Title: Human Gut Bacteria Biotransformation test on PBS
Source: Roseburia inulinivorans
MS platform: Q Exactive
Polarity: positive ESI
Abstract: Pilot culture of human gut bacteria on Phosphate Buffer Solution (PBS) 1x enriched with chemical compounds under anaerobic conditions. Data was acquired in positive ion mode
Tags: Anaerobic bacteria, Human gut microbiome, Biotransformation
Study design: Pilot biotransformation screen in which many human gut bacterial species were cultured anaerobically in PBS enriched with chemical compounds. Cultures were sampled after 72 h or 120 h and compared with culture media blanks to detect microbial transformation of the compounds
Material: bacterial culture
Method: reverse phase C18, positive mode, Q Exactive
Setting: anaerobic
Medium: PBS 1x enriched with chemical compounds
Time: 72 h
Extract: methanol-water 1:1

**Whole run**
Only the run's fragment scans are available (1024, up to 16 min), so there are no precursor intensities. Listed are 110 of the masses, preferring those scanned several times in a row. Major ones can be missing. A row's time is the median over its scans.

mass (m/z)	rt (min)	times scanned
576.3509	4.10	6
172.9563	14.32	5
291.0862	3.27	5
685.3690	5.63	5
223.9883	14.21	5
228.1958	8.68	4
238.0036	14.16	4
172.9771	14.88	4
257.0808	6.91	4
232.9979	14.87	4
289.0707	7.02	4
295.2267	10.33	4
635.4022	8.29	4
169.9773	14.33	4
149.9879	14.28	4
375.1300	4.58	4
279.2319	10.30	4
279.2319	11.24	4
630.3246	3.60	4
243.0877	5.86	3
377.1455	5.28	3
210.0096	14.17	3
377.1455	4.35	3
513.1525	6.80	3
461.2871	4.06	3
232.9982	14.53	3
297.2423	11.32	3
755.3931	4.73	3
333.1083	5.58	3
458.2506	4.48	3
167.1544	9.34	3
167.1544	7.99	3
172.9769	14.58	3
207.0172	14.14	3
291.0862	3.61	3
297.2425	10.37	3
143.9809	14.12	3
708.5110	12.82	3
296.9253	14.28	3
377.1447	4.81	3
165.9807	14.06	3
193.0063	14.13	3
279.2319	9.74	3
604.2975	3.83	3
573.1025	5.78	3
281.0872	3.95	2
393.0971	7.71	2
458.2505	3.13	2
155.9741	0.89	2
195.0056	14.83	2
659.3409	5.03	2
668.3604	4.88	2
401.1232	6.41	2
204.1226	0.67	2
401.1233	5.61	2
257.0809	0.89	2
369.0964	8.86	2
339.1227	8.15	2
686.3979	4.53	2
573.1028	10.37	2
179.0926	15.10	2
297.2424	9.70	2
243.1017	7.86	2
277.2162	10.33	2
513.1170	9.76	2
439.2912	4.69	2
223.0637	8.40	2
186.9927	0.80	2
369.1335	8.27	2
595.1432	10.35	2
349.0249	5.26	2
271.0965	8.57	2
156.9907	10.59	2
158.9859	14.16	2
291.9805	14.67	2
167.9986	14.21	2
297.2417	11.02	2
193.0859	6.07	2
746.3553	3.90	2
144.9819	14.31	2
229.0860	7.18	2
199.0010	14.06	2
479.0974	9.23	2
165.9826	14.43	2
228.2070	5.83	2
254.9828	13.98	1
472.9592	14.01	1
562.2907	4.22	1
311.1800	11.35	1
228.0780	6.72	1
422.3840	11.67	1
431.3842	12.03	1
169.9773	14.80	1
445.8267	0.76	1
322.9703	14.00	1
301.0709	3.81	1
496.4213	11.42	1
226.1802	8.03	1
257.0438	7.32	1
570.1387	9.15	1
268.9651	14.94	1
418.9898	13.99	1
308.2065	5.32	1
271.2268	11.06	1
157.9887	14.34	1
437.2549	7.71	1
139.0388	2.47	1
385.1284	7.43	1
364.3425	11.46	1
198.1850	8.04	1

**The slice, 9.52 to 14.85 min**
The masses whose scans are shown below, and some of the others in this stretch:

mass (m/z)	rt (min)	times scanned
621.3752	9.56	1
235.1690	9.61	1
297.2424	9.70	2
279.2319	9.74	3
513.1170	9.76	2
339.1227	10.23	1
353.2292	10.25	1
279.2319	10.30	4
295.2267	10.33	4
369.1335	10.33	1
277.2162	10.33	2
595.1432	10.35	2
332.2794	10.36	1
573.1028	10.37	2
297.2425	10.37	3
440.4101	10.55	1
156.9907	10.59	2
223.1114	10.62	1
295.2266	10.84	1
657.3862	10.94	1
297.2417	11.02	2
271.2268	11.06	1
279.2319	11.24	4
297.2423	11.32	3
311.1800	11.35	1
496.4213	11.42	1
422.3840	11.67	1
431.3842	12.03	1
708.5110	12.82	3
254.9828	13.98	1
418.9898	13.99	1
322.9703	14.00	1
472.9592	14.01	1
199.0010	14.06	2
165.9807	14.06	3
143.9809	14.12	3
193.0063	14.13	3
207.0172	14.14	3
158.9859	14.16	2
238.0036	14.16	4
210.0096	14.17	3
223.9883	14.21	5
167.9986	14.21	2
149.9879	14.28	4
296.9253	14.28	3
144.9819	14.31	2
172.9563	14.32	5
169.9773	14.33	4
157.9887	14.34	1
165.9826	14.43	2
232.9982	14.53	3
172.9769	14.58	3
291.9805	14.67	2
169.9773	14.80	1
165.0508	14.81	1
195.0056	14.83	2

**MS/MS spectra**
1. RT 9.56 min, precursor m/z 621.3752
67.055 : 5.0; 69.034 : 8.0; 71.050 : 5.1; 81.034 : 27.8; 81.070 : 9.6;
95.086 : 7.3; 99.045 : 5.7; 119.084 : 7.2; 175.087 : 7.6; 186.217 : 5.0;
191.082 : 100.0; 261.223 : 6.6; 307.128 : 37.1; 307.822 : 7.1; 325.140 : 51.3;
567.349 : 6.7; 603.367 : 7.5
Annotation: Likely formula C33H52N2O9 ([M+H]+, ion C33H53N2O9+). Estimated probability 0.82.
Peak assignments: 325.140: C15H21N2O6+; 191.082: C10H11N2O2+; 175.087: C10H11N2O+; 99.045: C5H7O2+; 95.086: C7H11+; 81.070: C6H9+; 81.034: C5H5O+; 71.050: C4H7O+; 69.034: C4H5O+; 67.055: C5H7+

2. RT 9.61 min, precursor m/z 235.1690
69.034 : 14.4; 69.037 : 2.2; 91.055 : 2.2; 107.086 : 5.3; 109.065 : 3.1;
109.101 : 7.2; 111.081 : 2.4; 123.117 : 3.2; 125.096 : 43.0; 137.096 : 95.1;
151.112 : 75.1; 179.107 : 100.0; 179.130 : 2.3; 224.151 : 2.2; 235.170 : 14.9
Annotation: Likely formula C15H22O2 ([M+H]+, ion C15H23O2+). Estimated probability 0.73.
Peak assignments: 235.170: precursor; 179.107: C11H15O2+; 151.112: C10H15O+; 137.096: C9H13O+; 125.096: C8H13O+; 109.101: C8H13+; 107.086: C8H11+; 69.034: C4H5O+
Candidates for C15H22O2 [M+H]+, with the chance of each: CC(C)=CC(=O)CC(C)C1CCC(C)=CC1=O 25%; 3,7,11-trimethyl-9-oxododeca-2,7,10-trienal, CC(C)=CC(=O)C=C(C)CCCC(C)=CC=O 4%; CC(C)=CC(=O)CC1(C)C2CCC1(C)C(=O)C2 3%; not listed 68%

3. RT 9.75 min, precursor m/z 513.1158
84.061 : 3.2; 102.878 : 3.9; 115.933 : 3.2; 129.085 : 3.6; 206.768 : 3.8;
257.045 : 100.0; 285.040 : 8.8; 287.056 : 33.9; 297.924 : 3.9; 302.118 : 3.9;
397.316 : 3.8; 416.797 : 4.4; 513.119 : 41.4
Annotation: Likely formula C29H20O9 ([M+H]+, ion C29H21O9+). Estimated probability 0.73.
Peak assignments: 513.119: precursor; 287.056: C15H11O6+; 285.040: C15H9O6+; 257.045: C14H9O5+

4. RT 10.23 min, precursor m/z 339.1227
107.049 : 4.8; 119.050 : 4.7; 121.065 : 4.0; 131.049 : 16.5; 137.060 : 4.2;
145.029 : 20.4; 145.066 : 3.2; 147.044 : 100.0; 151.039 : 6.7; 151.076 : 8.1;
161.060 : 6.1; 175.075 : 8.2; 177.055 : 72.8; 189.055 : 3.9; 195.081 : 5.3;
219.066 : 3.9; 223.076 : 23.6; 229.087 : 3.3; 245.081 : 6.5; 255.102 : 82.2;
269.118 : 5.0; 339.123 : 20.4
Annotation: Level 2: Demethoxycurcumin | C20H18O5 | [M+H]+ | COc1cc(C=CC(=O)CC(=O)C=Cc2ccc(O)cc2)ccc1O. Belongs to Phenylpropanoids and polyketides > Diarylheptanoids.
Peak assignments: 339.123: precursor; 269.118: C17H17O3+; 255.102: C16H15O3+; 229.087: C14H13O3+; 223.076: C15H11O2+; 219.066: C12H11O4+ from *C(=O)CC(=O)C=Cc1ccc(O)c(OC)c1; 195.081: C14H11O+; 189.055: C11H9O3+; 177.055: C10H9O3+ feruloyl acylium; 175.075: C11H11O2+; 161.060: C10H9O2+ from *CC(=O)C=Cc1ccc(O)cc1; 151.076: C9H11O2+; 151.039: C8H7O3+; 147.044: C9H7O2+ coumaroyl acylium; 145.066: C10H9O+; 145.029: C9H5O2+; 137.060: C8H9O2+; 131.049: C9H7O+; 121.065: C8H9O+ from *C=Cc1ccc(O)cc1; 119.050: C8H7O+ from *C=Cc1ccc(O)cc1; 107.049: C7H7O+

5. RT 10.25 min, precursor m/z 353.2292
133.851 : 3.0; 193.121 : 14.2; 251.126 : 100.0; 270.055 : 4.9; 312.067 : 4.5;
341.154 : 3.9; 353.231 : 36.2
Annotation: Likely formula C18H34O5 ([M+Na]+, ion C18H34NaO5+). Another ion of the same compound would help confirm this. Estimated probability 0.71.
Peak assignments: 353.231: precursor; 251.126: C12H20NaO4+; 193.121: C10H18NaO2+

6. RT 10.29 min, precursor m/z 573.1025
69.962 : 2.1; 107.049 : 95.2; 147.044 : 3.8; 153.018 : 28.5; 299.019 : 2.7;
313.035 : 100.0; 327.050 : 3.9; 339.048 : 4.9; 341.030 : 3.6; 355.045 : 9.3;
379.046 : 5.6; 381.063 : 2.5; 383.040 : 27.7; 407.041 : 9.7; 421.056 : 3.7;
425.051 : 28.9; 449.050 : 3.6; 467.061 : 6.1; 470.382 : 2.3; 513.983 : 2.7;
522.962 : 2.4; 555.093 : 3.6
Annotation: Likely formula C30H20O12 ([M+H]+, ion C30H21O12+). Estimated probability 0.85.
Peak assignments: 467.061: C23H15O11+; 425.051: C21H13O10+; 407.041: C21H11O9+; 383.040: C19H11O9+; 379.046: C20H11O8+; 355.045: C18H11O8+; 313.035: C16H9O7+; 153.018: C7H5O4+; 107.049: C7H7O+

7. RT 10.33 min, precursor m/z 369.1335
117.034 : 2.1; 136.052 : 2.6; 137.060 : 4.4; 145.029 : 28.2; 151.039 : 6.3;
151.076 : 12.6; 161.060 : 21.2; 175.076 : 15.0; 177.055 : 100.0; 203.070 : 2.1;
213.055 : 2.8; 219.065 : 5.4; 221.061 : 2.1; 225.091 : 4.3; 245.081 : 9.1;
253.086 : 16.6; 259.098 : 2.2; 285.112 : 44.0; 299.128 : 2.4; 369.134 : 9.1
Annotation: C21H20O6, seen as [M+H]+. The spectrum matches curcumin, COc1cc(C=CC(=O)CC(=O)C=Cc2ccc(O)c(OC)c2)ccc1O (MSI level 2). Ambiguous: COc1cc(C=CC(=O)C=C(O)C=Cc2ccc(O)c(OC)c2)ccc1O fits too. Class: Phenylpropanoids and polyketides / Diarylheptanoids.
Peak assignments: 369.134: precursor; 299.128: C18H19O4+; 285.112: C17H17O4+; 259.098: C15H15O4+; 253.086: C16H13O3+; 245.081: C14H13O4+; 225.091: C15H13O2+; 221.061: C15H9O2+; 219.065: C12H11O4+; 213.055: C13H9O3+; 203.070: C12H11O3+; 177.055: C10H9O3+; 175.076: C11H11O2+; 161.060: C10H9O2+; 151.076: C9H11O2+; 151.039: C8H7O3+; 145.029: C9H5O2+; 137.060: C8H9O2+; 117.034: C8H5O+

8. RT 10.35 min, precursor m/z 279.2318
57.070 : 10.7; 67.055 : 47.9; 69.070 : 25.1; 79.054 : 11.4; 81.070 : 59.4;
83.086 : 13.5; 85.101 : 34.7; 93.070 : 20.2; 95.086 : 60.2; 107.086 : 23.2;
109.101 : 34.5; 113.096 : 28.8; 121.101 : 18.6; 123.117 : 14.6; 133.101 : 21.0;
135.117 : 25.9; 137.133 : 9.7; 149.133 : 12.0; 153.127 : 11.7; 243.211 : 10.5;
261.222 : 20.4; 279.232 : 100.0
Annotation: Ion formula C18H31O2+; adduct and structure open. Estimated probability 1.00. Class: Fatty Acyls.
Peak assignments: 279.232: precursor; 261.222: C18H29O+; 243.211: C18H27+; 153.127: C10H17O+; 149.133: C11H17+; 137.133: C10H17+; 135.117: C10H15+; 133.101: C10H13+; 123.117: C9H15+; 121.101: C9H13+; 113.096: C7H13O+; 109.101: C8H13+; 107.086: C8H11+; 95.086: C7H11+; 93.070: C7H9+; 85.101: C6H13+; 83.086: C6H11+; 81.070: C6H9+; 79.054: C6H7+; 69.070: C5H9+; 67.055: C5H7+; 57.070: C4H9+

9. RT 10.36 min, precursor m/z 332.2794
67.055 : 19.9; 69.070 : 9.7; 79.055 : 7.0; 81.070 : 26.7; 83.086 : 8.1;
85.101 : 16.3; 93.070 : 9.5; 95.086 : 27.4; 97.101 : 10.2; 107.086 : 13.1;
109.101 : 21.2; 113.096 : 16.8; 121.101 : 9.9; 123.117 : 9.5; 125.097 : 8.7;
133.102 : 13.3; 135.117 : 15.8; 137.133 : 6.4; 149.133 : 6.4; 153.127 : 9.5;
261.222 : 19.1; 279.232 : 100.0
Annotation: Likely formula C18H34O4 ([M+NH4]+, ion C18H38NO4+). Estimated probability 0.94.
Peak assignments: 279.232: C18H31O2+; 261.222: C18H29O+; 153.127: C10H17O+; 149.133: C11H17+; 137.133: C10H17+; 135.117: C10H15+; 133.102: C10H13+; 125.097: C8H13O+; 123.117: C9H15+; 121.101: C9H13+; 113.096: C7H13O+; 109.101: C8H13+; 107.086: C8H11+; 97.101: C7H13+; 95.086: C7H11+; 93.070: C7H9+; 85.101: C6H13+; 83.086: C6H11+; 81.070: C6H9+; 79.055: C6H7+; 69.070: C5H9+; 67.055: C5H7+

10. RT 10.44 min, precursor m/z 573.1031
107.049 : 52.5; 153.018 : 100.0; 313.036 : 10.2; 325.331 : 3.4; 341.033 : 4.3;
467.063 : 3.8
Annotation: Ion formula C30H21O12+; adduct and structure open. Estimated probability 0.98.
Peak assignments: 153.018: C7H5O4+; 107.049: C7H7O+

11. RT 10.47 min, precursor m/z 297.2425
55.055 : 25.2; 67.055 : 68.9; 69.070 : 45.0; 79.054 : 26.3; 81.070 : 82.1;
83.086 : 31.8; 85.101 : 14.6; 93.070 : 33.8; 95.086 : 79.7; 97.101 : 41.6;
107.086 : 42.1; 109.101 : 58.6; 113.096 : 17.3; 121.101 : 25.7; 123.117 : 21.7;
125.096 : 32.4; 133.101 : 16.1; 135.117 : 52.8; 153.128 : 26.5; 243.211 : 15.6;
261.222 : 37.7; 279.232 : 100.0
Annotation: Elutes with scan 9, and the two masses fit one molecule, C18H34O4, as [M+NH4]+ there and [M+H-H2O]+ here. That would make the ion C18H33O3+.
Peak assignments: 279.232: C18H31O2+; 261.222: C18H29O+; 243.211: C18H27+; 153.128: C10H17O+; 135.117: C10H15+; 133.101: C10H13+; 125.096: C8H13O+; 123.117: C9H15+; 121.101: C9H13+; 113.096: C7H13O+; 109.101: C8H13+; 107.086: C8H11+; 97.101: C7H13+; 95.086: C7H11+; 93.070: C7H9+; 85.101: C6H13+; 83.086: C6H11+; 81.070: C6H9+; 79.054: C6H7+; 69.070: C5H9+; 67.055: C5H7+; 55.055: C4H7+

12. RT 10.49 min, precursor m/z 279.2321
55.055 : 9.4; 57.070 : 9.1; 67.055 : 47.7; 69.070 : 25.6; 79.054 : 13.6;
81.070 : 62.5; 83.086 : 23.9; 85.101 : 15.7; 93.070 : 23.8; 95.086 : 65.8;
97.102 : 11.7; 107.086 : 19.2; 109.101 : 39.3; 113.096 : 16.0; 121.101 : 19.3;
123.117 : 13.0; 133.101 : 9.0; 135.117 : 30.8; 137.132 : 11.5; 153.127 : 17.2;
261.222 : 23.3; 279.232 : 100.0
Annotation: Comes out with scan 9, and the two masses fit one molecule, C18H34O4, as [M+NH4]+ there and [M+H-2H2O]+ here. The ion is then C18H31O2+.
Peak assignments: 279.232: precursor; 261.222: C18H29O+; 153.127: C10H17O+; 137.132: C10H17+; 135.117: C10H15+; 133.101: C10H13+; 123.117: C9H15+; 121.101: C9H13+; 113.096: C7H13O+; 109.101: C8H13+; 107.086: C8H11+; 97.102: C7H13+; 95.086: C7H11+; 93.070: C7H9+; 85.101: C6H13+; 83.086: C6H11+; 81.070: C6H9+; 79.054: C6H7+; 69.070: C5H9+; 67.055: C5H7+; 57.070: C4H9+; 55.055: C4H7+

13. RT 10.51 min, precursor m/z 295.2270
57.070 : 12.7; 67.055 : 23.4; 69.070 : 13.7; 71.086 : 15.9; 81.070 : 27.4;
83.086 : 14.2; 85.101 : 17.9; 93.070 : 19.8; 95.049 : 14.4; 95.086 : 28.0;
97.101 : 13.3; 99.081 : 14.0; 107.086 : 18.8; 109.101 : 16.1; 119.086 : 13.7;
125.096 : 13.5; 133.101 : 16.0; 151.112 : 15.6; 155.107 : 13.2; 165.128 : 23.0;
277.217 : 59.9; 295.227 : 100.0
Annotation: Ion formula C18H31O3+; adduct and structure open. Estimated probability 1.00.
Peak assignments: 295.227: precursor; 277.217: C18H29O2+; 165.128: C11H17O+; 155.107: C9H15O2+; 151.112: C10H15O+; 133.101: C10H13+; 125.096: C8H13O+; 119.086: C9H11+; 109.101: C8H13+; 107.086: C8H11+; 99.081: C6H11O+; 97.101: C7H13+; 95.086: C7H11+; 95.049: C6H7O+; 93.070: C7H9+; 85.101: C6H13+; 83.086: C6H11+; 81.070: C6H9+; 71.086: C5H11+; 69.070: C5H9+; 67.055: C5H7+; 57.070: C4H9+

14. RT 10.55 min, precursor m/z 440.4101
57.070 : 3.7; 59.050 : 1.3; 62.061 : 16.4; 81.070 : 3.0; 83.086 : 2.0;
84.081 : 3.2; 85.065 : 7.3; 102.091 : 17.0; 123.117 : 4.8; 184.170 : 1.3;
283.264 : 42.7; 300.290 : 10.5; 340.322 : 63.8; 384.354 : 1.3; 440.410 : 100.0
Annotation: Likely formula C27H53NO3 ([M+H]+, ion C27H54NO3+). Estimated probability 0.98. Class: Fatty Acyls.
Peak assignments: 440.410: precursor; 340.322: C21H42NO2+; 300.290: C18H38NO2+; 283.264: C18H35O2+; 123.117: C9H15+; 102.091: C5H12NO+; 85.065: C5H9O+; 84.081: C5H10N+; 81.070: C6H9+; 62.061: C2H8NO+; 57.070: C4H9+
Candidates for C27H53NO3 [M+H]+, with the chance of each: CCCCCCCCCCCCCCCC(=O)OCCN1C(C)(C)CC(O)CC1(C)C (in silico) 20%; not listed 80%

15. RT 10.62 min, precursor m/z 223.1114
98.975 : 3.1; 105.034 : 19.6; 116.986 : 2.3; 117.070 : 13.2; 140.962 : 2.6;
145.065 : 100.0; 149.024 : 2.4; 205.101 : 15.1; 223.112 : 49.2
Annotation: Likely formula C16H14O ([M+H]+, ion C16H15O+). Estimated probability 0.97.
Peak assignments: 223.112: precursor; 205.101: C16H13+; 145.065: C10H9O+; 117.070: C9H9+; 105.034: C7H5O+
Candidates for C16H14O [M+H]+, with the chance of each: 4-phenyl-3,4-dihydro-2H-naphthalen-1-one, O=C1CCC(c2ccccc2)c2ccccc21 9%; Dypnone, CC(=CC(=O)c1ccccc1)c1ccccc1 7%; not listed 84%

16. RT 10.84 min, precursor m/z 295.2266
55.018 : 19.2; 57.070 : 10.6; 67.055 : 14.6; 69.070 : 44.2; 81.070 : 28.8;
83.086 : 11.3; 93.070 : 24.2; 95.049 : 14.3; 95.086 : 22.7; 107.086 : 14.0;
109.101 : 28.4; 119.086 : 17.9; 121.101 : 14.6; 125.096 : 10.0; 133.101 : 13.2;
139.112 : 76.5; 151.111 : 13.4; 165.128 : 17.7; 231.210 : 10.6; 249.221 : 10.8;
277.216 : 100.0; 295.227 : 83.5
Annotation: Ion formula C18H31O3+; adduct and structure open. Estimated probability 1.00.
Peak assignments: 295.227: precursor; 277.216: C18H29O2+; 249.221: C17H29O+; 165.128: C11H17O+; 151.111: C10H15O+; 139.112: C9H15O+; 133.101: C10H13+; 125.096: C8H13O+; 121.101: C9H13+; 119.086: C9H11+; 109.101: C8H13+; 107.086: C8H11+; 95.086: C7H11+; 95.049: C6H7O+; 93.070: C7H9+; 83.086: C6H11+; 81.070: C6H9+; 69.070: C5H9+; 67.055: C5H7+; 57.070: C4H9+; 55.018: C3H3O+

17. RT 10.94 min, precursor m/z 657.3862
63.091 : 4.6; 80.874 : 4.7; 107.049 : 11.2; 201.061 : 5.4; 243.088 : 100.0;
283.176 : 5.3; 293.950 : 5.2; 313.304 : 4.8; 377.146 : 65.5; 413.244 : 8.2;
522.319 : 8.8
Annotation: Ranked ion formulas (unconfirmed): C35H53N4O8+ 0.10.

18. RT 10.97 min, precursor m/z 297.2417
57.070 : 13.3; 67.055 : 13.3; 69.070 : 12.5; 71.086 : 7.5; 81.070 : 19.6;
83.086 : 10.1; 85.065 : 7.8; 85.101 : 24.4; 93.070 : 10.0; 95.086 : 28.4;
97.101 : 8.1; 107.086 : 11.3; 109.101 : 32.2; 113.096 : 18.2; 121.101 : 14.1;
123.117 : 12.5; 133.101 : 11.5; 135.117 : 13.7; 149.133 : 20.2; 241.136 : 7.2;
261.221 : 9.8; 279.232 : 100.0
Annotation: Ion formula probably C18H33O3+. Estimated probability 0.79.
Peak assignments: 279.232: C18H31O2+; 261.221: C18H29O+; 149.133: C11H17+; 135.117: C10H15+; 133.101: C10H13+; 123.117: C9H15+; 121.101: C9H13+; 113.096: C7H13O+; 109.101: C8H13+; 107.086: C8H11+; 97.101: C7H13+; 95.086: C7H11+; 93.070: C7H9+; 85.101: C6H13+; 85.065: C5H9O+; 83.086: C6H11+; 81.070: C6H9+; 71.086: C5H11+; 69.070: C5H9+; 67.055: C5H7+; 57.070: C4H9+

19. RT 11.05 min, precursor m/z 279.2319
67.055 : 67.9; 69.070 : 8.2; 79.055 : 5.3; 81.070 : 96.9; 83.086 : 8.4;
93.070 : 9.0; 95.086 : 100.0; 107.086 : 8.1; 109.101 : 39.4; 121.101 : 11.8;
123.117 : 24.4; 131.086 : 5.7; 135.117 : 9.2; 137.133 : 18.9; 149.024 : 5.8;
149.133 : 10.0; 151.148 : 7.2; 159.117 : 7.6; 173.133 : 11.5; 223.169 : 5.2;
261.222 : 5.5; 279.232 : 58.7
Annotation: Ion formula C18H31O2+; adduct and structure open. Estimated probability 1.00. Class: Fatty Acyls.
Peak assignments: 279.232: precursor; 261.222: C18H29O+; 223.169: C14H23O2+; 151.148: C11H19+; 149.133: C11H17+; 137.133: C10H17+; 135.117: C10H15+; 131.086: C10H11+; 123.117: C9H15+; 121.101: C9H13+; 109.101: C8H13+; 107.086: C8H11+; 95.086: C7H11+; 93.070: C7H9+; 83.086: C6H11+; 81.070: C6H9+; 79.055: C6H7+; 69.070: C5H9+; 67.055: C5H7+

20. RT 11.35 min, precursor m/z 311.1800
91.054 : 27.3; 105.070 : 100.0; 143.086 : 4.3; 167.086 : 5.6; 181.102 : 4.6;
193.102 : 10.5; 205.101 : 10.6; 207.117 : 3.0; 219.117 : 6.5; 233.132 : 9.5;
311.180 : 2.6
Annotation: Ranked ion formulas (unconfirmed): C24H23+ 0.66. Under C24H23+: fragments: 233.132 C18H17+, 219.117 C17H15+, 205.101 C16H13+, 193.102 C15H13+, 181.102 C14H13+, 167.086 C13H11+, 143.086 C11H11+, 105.070 C8H9+, 91.054 C7H7+.

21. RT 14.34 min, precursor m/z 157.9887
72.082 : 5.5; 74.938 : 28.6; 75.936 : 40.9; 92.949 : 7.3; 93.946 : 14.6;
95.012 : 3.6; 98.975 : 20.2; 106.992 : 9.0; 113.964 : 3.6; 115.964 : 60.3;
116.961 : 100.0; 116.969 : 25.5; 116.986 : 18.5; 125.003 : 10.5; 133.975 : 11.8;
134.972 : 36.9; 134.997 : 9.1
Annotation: Likely inorganic or metal-containing ion. Estimated probability 0.80.

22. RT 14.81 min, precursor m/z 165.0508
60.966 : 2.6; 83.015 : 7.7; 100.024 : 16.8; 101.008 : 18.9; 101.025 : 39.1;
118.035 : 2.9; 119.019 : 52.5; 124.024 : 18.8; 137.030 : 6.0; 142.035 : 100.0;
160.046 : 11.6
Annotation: Reads as magnesium adduct ion (MgC6H9N2O2+). Estimated probability 0.80.

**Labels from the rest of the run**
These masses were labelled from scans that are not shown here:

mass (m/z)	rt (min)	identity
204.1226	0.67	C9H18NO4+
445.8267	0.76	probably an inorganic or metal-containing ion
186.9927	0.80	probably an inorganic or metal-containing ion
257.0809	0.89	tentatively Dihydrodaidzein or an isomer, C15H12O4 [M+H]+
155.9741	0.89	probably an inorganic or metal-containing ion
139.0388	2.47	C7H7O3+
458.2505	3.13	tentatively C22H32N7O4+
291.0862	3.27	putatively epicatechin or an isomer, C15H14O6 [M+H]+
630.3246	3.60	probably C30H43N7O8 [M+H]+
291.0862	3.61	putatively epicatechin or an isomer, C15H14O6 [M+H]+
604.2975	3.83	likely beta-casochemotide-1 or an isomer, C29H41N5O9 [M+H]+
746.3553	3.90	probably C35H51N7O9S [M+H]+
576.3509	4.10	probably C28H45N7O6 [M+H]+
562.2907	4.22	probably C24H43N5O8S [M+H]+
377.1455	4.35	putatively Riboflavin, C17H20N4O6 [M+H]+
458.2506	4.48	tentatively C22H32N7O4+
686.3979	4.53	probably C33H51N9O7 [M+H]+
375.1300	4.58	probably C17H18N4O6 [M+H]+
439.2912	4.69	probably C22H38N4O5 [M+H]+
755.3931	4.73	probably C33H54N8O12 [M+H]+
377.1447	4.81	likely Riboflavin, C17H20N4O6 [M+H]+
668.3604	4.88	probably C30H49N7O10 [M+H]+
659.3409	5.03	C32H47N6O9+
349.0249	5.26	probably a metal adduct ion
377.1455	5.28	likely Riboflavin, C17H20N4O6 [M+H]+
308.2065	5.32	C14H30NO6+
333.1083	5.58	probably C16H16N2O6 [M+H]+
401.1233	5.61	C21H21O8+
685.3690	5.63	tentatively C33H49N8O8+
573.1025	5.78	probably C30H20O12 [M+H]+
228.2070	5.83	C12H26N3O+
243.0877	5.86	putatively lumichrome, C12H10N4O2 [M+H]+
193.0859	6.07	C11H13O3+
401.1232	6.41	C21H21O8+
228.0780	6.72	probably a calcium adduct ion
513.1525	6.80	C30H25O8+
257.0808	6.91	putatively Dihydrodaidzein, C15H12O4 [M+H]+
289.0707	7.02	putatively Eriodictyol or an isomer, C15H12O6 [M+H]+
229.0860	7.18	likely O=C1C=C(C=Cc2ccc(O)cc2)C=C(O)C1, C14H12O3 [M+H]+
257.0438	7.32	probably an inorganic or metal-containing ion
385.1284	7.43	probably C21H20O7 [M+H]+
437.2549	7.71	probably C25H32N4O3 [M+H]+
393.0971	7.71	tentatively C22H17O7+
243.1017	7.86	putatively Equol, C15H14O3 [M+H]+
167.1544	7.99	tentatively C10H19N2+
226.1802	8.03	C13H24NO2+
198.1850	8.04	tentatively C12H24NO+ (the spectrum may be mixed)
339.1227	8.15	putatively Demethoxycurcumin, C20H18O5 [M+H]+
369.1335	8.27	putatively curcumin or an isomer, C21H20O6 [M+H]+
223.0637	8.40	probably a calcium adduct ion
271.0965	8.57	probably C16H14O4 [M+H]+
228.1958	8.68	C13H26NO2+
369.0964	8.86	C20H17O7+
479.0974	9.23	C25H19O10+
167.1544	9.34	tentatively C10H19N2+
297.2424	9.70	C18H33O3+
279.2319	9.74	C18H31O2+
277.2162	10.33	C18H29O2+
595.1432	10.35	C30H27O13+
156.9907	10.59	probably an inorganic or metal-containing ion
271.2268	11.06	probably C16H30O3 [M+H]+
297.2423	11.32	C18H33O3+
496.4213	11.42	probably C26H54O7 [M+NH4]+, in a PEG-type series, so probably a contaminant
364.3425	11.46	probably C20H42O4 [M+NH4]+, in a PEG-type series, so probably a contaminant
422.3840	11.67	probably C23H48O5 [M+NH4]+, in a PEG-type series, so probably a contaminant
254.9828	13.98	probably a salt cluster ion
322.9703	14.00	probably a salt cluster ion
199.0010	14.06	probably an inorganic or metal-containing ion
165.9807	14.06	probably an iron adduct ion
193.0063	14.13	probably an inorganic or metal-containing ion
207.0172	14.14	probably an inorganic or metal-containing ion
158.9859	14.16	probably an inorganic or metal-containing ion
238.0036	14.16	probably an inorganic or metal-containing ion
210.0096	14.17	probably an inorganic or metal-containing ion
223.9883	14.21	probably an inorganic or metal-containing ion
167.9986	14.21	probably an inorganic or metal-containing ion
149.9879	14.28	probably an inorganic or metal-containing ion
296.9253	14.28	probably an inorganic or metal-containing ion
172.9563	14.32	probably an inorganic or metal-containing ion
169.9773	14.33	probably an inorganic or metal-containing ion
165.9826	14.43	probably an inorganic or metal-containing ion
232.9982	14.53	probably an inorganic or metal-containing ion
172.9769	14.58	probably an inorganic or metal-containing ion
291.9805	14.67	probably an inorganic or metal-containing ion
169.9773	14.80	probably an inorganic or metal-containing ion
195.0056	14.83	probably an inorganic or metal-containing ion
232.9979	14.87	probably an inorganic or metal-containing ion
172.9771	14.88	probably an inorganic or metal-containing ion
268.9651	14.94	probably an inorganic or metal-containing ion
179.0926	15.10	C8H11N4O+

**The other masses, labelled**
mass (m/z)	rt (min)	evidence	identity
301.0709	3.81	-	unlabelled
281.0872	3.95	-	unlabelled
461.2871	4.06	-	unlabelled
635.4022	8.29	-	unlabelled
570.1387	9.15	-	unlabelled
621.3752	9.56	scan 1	probably C33H52N2O9 [M+H]+
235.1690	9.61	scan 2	probably C15H22O2 [M+H]+
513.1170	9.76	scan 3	probably C29H20O9 [M+H]+
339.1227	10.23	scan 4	putatively Demethoxycurcumin, C20H18O5 [M+H]+
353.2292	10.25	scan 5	probably C18H34O5 [M+Na]+
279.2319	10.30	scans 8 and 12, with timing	probably [M+H-2H2O]+ of the molecule that gives 332.2794 (C18H34O4)
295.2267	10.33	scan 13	C18H31O3+
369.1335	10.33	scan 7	putatively curcumin or an isomer, C21H20O6 [M+H]+
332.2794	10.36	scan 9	probably C18H34O4 [M+NH4]+
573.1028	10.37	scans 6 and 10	probably C30H20O12 [M+H]+
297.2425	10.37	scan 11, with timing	probably [M+H-H2O]+ of the molecule that gives 332.2794 (C18H34O4)
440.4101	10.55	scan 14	probably C27H53NO3 [M+H]+
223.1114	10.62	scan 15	probably C16H14O [M+H]+
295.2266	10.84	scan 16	C18H31O3+
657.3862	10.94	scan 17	unlabelled
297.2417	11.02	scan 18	tentatively C18H33O3+
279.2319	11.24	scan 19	C18H31O2+
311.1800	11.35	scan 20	unlabelled
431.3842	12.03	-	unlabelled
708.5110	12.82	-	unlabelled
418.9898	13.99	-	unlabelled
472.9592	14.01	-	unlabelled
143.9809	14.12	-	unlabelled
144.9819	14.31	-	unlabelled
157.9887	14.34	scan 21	probably an inorganic or metal-containing ion
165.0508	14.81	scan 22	probably a magnesium adduct ion

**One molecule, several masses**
- At 10.36 min, 3 masses probably come from one molecule, C18H34O4: 332.2794 [M+NH4]+, 297.2425 [M+H-H2O]+ and 279.2319 [M+H-2H2O]+.